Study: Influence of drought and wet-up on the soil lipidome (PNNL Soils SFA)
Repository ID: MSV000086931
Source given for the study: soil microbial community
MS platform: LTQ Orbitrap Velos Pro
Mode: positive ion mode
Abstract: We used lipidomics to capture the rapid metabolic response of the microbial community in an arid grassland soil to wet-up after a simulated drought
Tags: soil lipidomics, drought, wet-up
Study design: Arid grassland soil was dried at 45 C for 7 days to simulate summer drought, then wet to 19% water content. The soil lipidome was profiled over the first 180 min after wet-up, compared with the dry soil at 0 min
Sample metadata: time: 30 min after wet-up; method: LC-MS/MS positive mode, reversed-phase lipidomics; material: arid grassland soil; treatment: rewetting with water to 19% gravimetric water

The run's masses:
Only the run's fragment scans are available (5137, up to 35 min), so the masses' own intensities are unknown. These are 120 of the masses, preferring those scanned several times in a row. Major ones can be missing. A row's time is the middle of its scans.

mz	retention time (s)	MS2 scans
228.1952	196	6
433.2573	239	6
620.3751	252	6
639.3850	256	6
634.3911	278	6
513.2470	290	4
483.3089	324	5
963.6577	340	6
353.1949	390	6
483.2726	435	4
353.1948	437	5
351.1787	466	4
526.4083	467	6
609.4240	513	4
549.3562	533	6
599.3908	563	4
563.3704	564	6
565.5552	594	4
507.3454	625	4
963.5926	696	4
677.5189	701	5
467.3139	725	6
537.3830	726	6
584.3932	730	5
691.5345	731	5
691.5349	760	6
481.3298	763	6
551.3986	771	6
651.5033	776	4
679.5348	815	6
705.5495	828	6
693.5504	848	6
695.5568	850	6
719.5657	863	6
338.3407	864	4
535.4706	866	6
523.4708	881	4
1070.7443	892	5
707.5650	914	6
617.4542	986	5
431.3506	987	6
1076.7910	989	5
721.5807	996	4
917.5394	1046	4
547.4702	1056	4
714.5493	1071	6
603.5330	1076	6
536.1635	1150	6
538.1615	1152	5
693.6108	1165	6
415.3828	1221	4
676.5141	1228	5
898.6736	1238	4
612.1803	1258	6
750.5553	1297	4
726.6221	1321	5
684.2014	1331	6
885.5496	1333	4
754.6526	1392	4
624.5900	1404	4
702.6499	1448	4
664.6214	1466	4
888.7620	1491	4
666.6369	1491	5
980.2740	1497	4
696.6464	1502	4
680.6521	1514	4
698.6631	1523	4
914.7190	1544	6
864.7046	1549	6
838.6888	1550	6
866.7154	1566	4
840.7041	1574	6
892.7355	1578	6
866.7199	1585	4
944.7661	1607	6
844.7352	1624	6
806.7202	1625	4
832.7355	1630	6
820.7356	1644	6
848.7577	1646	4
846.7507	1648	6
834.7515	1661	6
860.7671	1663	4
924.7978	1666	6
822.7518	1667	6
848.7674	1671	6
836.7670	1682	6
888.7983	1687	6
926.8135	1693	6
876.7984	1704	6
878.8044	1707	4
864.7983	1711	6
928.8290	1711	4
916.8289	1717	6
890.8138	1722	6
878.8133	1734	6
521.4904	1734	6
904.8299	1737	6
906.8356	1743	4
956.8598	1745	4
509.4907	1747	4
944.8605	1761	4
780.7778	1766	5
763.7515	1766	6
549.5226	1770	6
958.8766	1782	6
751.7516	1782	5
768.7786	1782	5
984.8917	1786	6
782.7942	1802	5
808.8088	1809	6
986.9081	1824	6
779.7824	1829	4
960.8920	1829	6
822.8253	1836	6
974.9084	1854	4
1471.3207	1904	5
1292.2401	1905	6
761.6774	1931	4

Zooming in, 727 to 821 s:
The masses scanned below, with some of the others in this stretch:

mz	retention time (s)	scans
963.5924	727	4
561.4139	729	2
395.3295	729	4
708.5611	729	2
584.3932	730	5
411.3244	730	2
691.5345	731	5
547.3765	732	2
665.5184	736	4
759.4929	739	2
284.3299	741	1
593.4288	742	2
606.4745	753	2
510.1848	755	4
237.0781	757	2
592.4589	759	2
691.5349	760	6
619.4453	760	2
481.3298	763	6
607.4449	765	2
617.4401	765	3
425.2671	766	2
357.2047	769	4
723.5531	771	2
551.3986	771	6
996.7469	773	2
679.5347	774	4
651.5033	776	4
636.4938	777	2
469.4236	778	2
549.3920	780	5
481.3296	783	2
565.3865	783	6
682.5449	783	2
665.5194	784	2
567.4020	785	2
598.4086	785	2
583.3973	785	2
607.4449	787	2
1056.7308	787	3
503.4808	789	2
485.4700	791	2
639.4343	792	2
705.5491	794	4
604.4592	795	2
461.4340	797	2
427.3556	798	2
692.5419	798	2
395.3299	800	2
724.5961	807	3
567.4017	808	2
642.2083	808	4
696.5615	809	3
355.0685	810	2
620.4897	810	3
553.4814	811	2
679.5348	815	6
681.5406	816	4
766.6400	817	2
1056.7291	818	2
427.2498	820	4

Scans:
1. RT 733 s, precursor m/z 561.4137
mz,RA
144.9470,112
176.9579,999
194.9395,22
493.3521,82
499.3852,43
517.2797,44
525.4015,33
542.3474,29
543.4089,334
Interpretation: Tentative composition C34H57O6+. Some main peaks are unassigned, so the spectrum may be mixed.

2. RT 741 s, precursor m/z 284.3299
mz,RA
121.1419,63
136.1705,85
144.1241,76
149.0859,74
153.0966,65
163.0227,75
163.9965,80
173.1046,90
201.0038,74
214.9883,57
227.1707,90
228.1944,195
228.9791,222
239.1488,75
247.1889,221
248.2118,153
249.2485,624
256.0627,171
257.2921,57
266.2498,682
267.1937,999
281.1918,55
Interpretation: Tentative composition C19H42N+. Some main peaks are unassigned, so the spectrum may be mixed.

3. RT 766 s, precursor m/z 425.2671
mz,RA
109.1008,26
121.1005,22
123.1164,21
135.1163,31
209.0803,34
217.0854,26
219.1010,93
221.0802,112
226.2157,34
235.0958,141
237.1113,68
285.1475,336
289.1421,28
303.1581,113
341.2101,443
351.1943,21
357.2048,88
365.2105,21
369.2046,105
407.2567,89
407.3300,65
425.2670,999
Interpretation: Tentative composition C27H37O4+.
Peak assignments: m/z 109.1008 C8H13+; m/z 121.1005 C9H13+; m/z 123.1164 C9H15+; m/z 135.1163 C10H15+; m/z 209.0803 C11H13O4+; m/z 217.0854 C13H13O3+; m/z 219.1010 C13H15O3+; m/z 221.0802 C12H13O4+; m/z 235.0958 C13H15O4+; m/z 237.1113 C13H17O4+; m/z 285.1475 C18H21O3+; m/z 289.1421 C17H21O4+; m/z 303.1581 C18H23O4+; m/z 341.2101 C22H29O3+; m/z 351.1943 C23H27O3+; m/z 357.2048 C22H29O4+; m/z 365.2105 C24H29O3+; m/z 369.2046 C23H29O4+; m/z 407.2567 C27H35O3+; m/z 425.2670 C27H37O4+ precursor

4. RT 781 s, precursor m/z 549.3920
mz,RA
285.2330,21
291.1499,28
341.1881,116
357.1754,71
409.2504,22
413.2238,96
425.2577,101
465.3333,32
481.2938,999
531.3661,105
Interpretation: Tentative composition C36H53O4+. This scan alone may not settle the call. Some main peaks are unassigned, so the spectrum may be mixed.

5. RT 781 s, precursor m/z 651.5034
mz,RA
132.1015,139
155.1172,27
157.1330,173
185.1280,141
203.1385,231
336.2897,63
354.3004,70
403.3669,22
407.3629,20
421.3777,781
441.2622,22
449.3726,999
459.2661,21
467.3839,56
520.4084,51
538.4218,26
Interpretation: Small ions: 157.1330 C8H17N2O+, 132.1015 C6H14NO2+. No confident formula. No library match.

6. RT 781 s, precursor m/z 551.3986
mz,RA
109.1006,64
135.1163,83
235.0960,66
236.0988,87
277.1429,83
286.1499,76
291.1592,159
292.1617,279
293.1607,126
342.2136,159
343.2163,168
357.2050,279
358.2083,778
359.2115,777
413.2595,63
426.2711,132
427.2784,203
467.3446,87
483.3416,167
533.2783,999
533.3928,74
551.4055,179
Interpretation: Tentative composition C36H53O4+. The selected precursor is its M+2 isotope peak.

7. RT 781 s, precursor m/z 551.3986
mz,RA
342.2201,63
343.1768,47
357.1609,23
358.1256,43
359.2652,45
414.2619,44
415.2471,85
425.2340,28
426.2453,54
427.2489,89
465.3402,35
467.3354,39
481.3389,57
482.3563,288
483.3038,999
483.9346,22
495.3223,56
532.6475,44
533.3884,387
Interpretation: Tentative composition C36H53O4+. The selected precursor is its M+2 isotope peak.

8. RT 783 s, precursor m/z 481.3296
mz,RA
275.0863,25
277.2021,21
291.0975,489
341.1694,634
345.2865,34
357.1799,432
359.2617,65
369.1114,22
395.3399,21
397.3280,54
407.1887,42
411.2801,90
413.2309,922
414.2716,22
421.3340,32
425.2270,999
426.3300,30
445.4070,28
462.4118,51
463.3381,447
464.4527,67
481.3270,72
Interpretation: Tentative composition C31H45O4+. This scan alone may not settle the call. Some main peaks are unassigned, so the spectrum may be mixed.

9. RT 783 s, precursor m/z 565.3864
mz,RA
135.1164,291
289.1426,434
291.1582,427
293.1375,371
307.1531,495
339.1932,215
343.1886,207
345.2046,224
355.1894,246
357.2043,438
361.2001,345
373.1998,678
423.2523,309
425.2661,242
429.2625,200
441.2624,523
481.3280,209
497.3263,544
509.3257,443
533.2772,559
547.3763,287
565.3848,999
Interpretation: C36H53O5+; most likely C36H52O5 as [M+H]+. No structure assigned.
Candidates for C36H52O5 [M+H]+, with the chance of each: CCC(C)C(=O)C12C(=O)C3=C(OC(C)(C)C4OC34)C(CC=C(C)C)(CC(CC=C(C)C)C1(C)CCC=C(C)C)C2=O (in silico) (0.10); CCC(C)C(=O)C12C(=O)C3(CC=C(C)CCC=C(C)C)CC(C(C4OC4(C)C)C(CC=C(C)C)(C3=O)C1=O)C2(C)C (0.04); not listed (0.86)
Peak assignments: m/z 135.1164 C10H15+; m/z 289.1426 C17H21O4+; m/z 291.1582 C17H23O4+; m/z 293.1375 C16H21O5+; m/z 307.1531 C17H23O5+; m/z 339.1932 C22H27O3+; m/z 343.1886 C21H27O4+; m/z 345.2046 C21H29O4+; m/z 355.1894 C22H27O4+; m/z 357.2043 C22H29O4+; m/z 361.2001 C21H29O5+; m/z 373.1998 C22H29O5+; m/z 423.2523 C27H35O4+; m/z 425.2661 C27H37O4+; m/z 429.2625 C26H37O5+; m/z 441.2624 C27H37O5+; m/z 481.3280 C31H45O4+; m/z 497.3263 C31H45O5+; m/z 509.3257 C32H45O5+; m/z 547.3763 C36H51O4+; m/z 565.3848 C36H53O5+ precursor

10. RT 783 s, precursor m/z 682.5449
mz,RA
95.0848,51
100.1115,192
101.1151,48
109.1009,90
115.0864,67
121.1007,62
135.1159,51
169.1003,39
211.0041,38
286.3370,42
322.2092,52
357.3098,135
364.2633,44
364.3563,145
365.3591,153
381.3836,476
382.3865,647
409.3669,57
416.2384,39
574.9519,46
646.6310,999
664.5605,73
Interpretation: Small ions: 135.1159 C10H15+, 121.1007 C9H13+, 115.0864 C5H11N2O+, 109.1009 C8H13+, 100.1115 C6H14N+, 95.0848 C7H11+. No confident formula. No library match.

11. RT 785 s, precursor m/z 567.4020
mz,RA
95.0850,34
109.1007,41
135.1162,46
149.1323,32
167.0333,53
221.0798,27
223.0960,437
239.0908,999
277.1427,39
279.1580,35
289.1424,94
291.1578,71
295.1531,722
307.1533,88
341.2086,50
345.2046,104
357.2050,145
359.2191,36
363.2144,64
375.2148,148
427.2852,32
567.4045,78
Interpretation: Tentatively Furoadhyperforin B, CCC(C)C(=O)C12C(=O)C3=C(OC(C(C)(C)O)C3)C(CC=C(C)C)(CC(CC=C(C)C)C1(C)CCC=C(C)C)C2=O or a related isomer (C36H54O5, [M+H]+). Class: Prenol lipids.
Peak assignments: m/z 109.1007 C8H13+; m/z 135.1162 C10H15+; m/z 167.0333 C8H7O4+; m/z 223.0960 C12H15O4+; m/z 239.0908 C12H15O5+; m/z 289.1424 C17H21O4+; m/z 291.1578 C17H23O4+; m/z 295.1531 C16H23O5+; m/z 307.1533 C17H23O5+; m/z 341.2086 C22H29O3+; m/z 345.2046 C21H29O4+; m/z 357.2050 C22H29O4+; m/z 363.2144 C21H31O5+; m/z 375.2148 C22H31O5+; m/z 567.4045 C36H55O5+ precursor

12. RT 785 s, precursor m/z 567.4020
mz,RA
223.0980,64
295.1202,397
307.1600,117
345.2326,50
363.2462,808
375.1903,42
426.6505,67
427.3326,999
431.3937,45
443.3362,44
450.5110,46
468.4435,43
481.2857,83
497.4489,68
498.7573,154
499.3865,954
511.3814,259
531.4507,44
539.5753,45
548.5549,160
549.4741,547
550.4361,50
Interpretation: Composition C36H55O5+; not identified further. This scan alone may not settle the call. Some main peaks are unassigned, so the spectrum may be mixed.

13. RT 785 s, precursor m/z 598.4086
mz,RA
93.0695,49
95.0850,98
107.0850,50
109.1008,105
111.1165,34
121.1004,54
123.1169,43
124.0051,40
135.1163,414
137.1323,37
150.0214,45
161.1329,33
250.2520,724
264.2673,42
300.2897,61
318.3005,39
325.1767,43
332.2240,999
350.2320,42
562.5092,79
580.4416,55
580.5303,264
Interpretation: Small ions: 135.1163 C10H15+, 121.1004 C9H13+, 109.1008 C8H13+, 107.0850 C8H11+, 95.0850 C7H11+. No confident formula. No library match.

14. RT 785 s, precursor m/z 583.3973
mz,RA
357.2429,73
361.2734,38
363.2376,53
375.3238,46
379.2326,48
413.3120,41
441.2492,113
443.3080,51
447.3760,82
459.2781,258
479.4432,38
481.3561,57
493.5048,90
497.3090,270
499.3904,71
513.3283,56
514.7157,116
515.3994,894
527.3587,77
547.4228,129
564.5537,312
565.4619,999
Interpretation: Composition C36H55O6+; not identified further. This scan alone may not settle the call. Some main peaks are unassigned, so the spectrum may be mixed.

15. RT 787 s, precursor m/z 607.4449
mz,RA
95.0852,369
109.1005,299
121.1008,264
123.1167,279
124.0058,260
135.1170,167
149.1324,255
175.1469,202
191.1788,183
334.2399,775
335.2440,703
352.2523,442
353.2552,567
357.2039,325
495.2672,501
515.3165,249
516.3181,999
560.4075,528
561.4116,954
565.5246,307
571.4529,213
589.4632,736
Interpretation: Small ions: 149.1324 C11H17+, 135.1170 C10H15+, 123.1167 C9H15+, 121.1008 C9H13+, 109.1005 C8H13+, 95.0852 C7H11+. No confident formula. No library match.

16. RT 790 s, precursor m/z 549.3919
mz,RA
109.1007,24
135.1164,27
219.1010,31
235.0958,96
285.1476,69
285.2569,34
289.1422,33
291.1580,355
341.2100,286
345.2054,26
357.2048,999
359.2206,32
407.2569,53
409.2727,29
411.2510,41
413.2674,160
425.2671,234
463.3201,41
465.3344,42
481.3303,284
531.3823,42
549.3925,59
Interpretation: Tentative composition C36H53O4+.
Peak assignments: m/z 235.0958 C13H15O4+; m/z 285.1476 C18H21O3+; m/z 291.1580 C17H23O4+; m/z 341.2100 C22H29O3+; m/z 357.2048 C22H29O4+; m/z 407.2569 C27H35O3+; m/z 411.2510 C26H35O4+; m/z 413.2674 C26H37O4+; m/z 425.2671 C27H37O4+; m/z 463.3201 C31H43O3+; m/z 465.3344 C31H45O3+; m/z 481.3303 C31H45O4+; m/z 531.3823 C36H51O3+; m/z 549.3925 C36H53O4+ precursor

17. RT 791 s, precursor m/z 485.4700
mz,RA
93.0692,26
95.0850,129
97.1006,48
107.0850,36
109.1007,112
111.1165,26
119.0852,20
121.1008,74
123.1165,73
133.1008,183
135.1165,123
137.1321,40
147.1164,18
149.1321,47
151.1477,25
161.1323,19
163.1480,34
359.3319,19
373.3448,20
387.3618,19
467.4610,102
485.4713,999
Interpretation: Tentative composition C34H61O+.
Peak assignments: m/z 93.0692 C7H9+; m/z 95.0850 C7H11+; m/z 97.1006 C7H13+; m/z 107.0850 C8H11+; m/z 109.1007 C8H13+; m/z 111.1165 C8H15+; m/z 119.0852 C9H11+; m/z 121.1008 C9H13+; m/z 123.1165 C9H15+; m/z 133.1008 C10H13+; m/z 135.1165 C10H15+; m/z 137.1321 C10H17+; m/z 147.1164 C11H15+; m/z 149.1321 C11H17+; m/z 151.1477 C11H19+; m/z 161.1323 C12H17+; m/z 163.1480 C12H19+; m/z 373.3448 C26H45O+; m/z 387.3618 C27H47O+; m/z 467.4610 C34H59+; m/z 485.4713 C34H61O+ precursor

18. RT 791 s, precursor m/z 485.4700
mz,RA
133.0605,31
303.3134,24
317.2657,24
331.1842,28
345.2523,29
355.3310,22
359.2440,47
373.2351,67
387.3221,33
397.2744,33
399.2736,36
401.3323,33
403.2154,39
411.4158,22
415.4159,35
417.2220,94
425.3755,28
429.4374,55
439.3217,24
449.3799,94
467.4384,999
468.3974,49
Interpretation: Tentative composition C34H61O+. This scan alone may not settle the call. Some main peaks are unassigned, so the spectrum may be mixed.

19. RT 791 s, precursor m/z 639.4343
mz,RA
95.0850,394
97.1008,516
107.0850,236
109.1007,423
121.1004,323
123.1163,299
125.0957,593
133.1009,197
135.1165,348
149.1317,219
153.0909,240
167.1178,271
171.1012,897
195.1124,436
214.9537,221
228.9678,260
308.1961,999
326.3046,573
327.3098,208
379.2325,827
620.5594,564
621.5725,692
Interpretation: Small ions: 171.1012 C9H15O3+, 167.1178 C9H15N2O+, 149.1317 C11H17+, 135.1165 C10H15+, 133.1009 C10H13+, 125.0957 C8H13O+, 123.1163 C9H15+, 121.1004 C9H13+, 109.1007 C8H13+, 107.0850 C8H11+, 97.1008 C7H13+, 95.0850 C7H11+. Candidate ion formulas, none certain: C38H59N2O6+, score 0.09. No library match.

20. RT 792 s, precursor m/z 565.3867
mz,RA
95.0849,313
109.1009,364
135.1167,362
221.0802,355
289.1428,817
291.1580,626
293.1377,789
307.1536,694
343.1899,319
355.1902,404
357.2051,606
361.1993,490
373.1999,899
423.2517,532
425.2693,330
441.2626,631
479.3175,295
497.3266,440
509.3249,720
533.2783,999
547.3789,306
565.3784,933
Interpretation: Losses from the precursor: C4H8 to 509.3249, C5H8 to 497.3266. Small ions: 135.1167 C10H15+, 109.1009 C8H13+, 95.0849 C7H11+. No confident formula. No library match.

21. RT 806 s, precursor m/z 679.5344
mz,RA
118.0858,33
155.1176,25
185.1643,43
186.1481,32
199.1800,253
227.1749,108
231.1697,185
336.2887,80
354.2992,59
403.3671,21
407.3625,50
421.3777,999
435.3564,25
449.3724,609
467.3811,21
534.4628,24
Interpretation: Candidate ion formulas, none certain: C36H76N2O7P+, score 0.12. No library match.

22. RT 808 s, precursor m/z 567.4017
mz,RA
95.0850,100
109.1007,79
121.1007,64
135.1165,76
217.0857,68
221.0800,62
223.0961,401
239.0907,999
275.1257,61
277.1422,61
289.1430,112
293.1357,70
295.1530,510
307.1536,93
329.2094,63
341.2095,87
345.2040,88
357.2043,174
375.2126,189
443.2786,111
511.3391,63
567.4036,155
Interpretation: Tentatively Furoadhyperforin B, CCC(C)C(=O)C12C(=O)C3=C(OC(C(C)(C)O)C3)C(CC=C(C)C)(CC(CC=C(C)C)C1(C)CCC=C(C)C)C2=O or a related isomer (C36H54O5, [M+H]+). This scan alone may not settle the call.
Peak assignments: m/z 95.0850 C7H11+; m/z 109.1007 C8H13+; m/z 121.1007 C9H13+; m/z 135.1165 C10H15+; m/z 217.0857 C13H13O3+; m/z 221.0800 C12H13O4+; m/z 223.0961 C12H15O4+; m/z 239.0907 C12H15O5+; m/z 275.1257 C16H19O4+; m/z 277.1422 C16H21O4+; m/z 289.1430 C17H21O4+; m/z 295.1530 C16H23O5+; m/z 307.1536 C17H23O5+; m/z 329.2094 C21H29O3+; m/z 341.2095 C22H29O3+; m/z 345.2040 C21H29O4+; m/z 357.2043 C22H29O4+; m/z 443.2786 C27H39O5+; m/z 511.3391 C32H47O5+; m/z 567.4036 C36H55O5+ precursor

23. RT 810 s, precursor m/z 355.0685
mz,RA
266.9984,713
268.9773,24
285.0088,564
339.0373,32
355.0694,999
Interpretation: Reads as siloxane background ion.

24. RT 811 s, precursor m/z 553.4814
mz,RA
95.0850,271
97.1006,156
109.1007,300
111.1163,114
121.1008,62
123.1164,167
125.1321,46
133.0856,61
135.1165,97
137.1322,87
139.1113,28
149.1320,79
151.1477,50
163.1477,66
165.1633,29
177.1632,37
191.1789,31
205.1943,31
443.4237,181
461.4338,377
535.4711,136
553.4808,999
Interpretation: Tentative composition C34H65O5+.
Peak assignments: m/z 95.0850 C7H11+; m/z 97.1006 C7H13+; m/z 109.1007 C8H13+; m/z 111.1163 C8H15+; m/z 121.1008 C9H13+; m/z 123.1164 C9H15+; m/z 125.1321 C9H17+; m/z 135.1165 C10H15+; m/z 137.1322 C10H17+; m/z 139.1113 C9H15O+; m/z 149.1320 C11H17+; m/z 151.1477 C11H19+; m/z 163.1477 C12H19+; m/z 165.1633 C12H21+; m/z 177.1632 C13H21+; m/z 191.1789 C14H23+; m/z 205.1943 C15H25+; m/z 443.4237 C31H55O+; m/z 461.4338 C31H57O2+; m/z 535.4711 C34H63O4+; m/z 553.4808 C34H65O5+ precursor

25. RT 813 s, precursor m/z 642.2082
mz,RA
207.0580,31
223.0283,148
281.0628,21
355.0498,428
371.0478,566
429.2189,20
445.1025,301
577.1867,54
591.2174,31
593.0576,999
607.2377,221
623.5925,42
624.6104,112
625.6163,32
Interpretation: Reads as siloxane background ion. This scan alone may not settle the call.

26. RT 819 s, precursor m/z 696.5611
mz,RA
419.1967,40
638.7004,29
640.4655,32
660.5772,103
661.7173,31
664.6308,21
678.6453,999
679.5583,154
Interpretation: Reads as inorganic or metal-containing ion.

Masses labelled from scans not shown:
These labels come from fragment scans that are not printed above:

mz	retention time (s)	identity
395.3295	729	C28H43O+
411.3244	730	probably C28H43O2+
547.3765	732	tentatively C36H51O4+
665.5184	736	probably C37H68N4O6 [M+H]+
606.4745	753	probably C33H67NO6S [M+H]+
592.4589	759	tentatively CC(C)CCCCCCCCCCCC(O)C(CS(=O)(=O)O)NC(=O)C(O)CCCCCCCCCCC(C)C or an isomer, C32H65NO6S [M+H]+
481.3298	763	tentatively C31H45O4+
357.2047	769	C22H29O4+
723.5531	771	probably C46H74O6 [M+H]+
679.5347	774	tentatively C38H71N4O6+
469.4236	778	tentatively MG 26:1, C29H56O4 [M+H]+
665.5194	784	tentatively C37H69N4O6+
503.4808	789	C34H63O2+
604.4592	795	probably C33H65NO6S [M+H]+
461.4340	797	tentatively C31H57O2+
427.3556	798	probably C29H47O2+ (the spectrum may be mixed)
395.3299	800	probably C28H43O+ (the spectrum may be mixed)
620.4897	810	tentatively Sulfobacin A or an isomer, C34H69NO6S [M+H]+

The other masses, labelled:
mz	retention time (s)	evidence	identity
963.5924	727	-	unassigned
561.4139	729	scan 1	tentatively C34H57O6+ (the spectrum may be mixed)
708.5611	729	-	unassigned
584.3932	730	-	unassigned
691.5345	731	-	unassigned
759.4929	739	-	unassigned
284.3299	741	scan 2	tentatively C19H42N+ (the spectrum may be mixed)
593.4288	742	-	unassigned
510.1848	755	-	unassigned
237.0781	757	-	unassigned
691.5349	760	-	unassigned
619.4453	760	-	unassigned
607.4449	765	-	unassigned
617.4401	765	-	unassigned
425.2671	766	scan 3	tentatively C27H37O4+
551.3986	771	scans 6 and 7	perhaps an isotope peak of C36H53O4+
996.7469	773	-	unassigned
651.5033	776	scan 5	unassigned
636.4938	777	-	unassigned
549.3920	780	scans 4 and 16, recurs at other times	tentatively C36H53O4+ (the spectrum may be mixed) (perhaps background, or a peak's tail)
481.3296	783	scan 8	tentatively C31H45O4+ (the spectrum may be mixed)
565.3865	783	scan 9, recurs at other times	probably C36H52O5 [M+H]+ (perhaps background, or a peak's tail)
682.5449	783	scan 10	unassigned
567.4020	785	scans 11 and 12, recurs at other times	tentatively Furoadhyperforin B or an isomer, C36H54O5 [M+H]+ (perhaps background, or a peak's tail)
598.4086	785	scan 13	unassigned
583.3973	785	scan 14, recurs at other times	probably C36H55O6+ (the spectrum may be mixed) (perhaps background, or a peak's tail)
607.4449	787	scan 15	unassigned
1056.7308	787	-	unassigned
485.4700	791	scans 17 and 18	tentatively C34H61O+
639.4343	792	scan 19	unassigned
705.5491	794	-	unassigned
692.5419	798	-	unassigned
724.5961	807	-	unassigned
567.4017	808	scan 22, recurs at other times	tentatively Furoadhyperforin B or an isomer, C36H54O5 [M+H]+ (perhaps background, or a peak's tail)
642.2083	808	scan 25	probably a siloxane background ion
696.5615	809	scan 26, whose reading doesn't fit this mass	unassigned
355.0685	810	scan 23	probably a siloxane background ion
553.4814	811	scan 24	tentatively C34H65O5+
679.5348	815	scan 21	unassigned
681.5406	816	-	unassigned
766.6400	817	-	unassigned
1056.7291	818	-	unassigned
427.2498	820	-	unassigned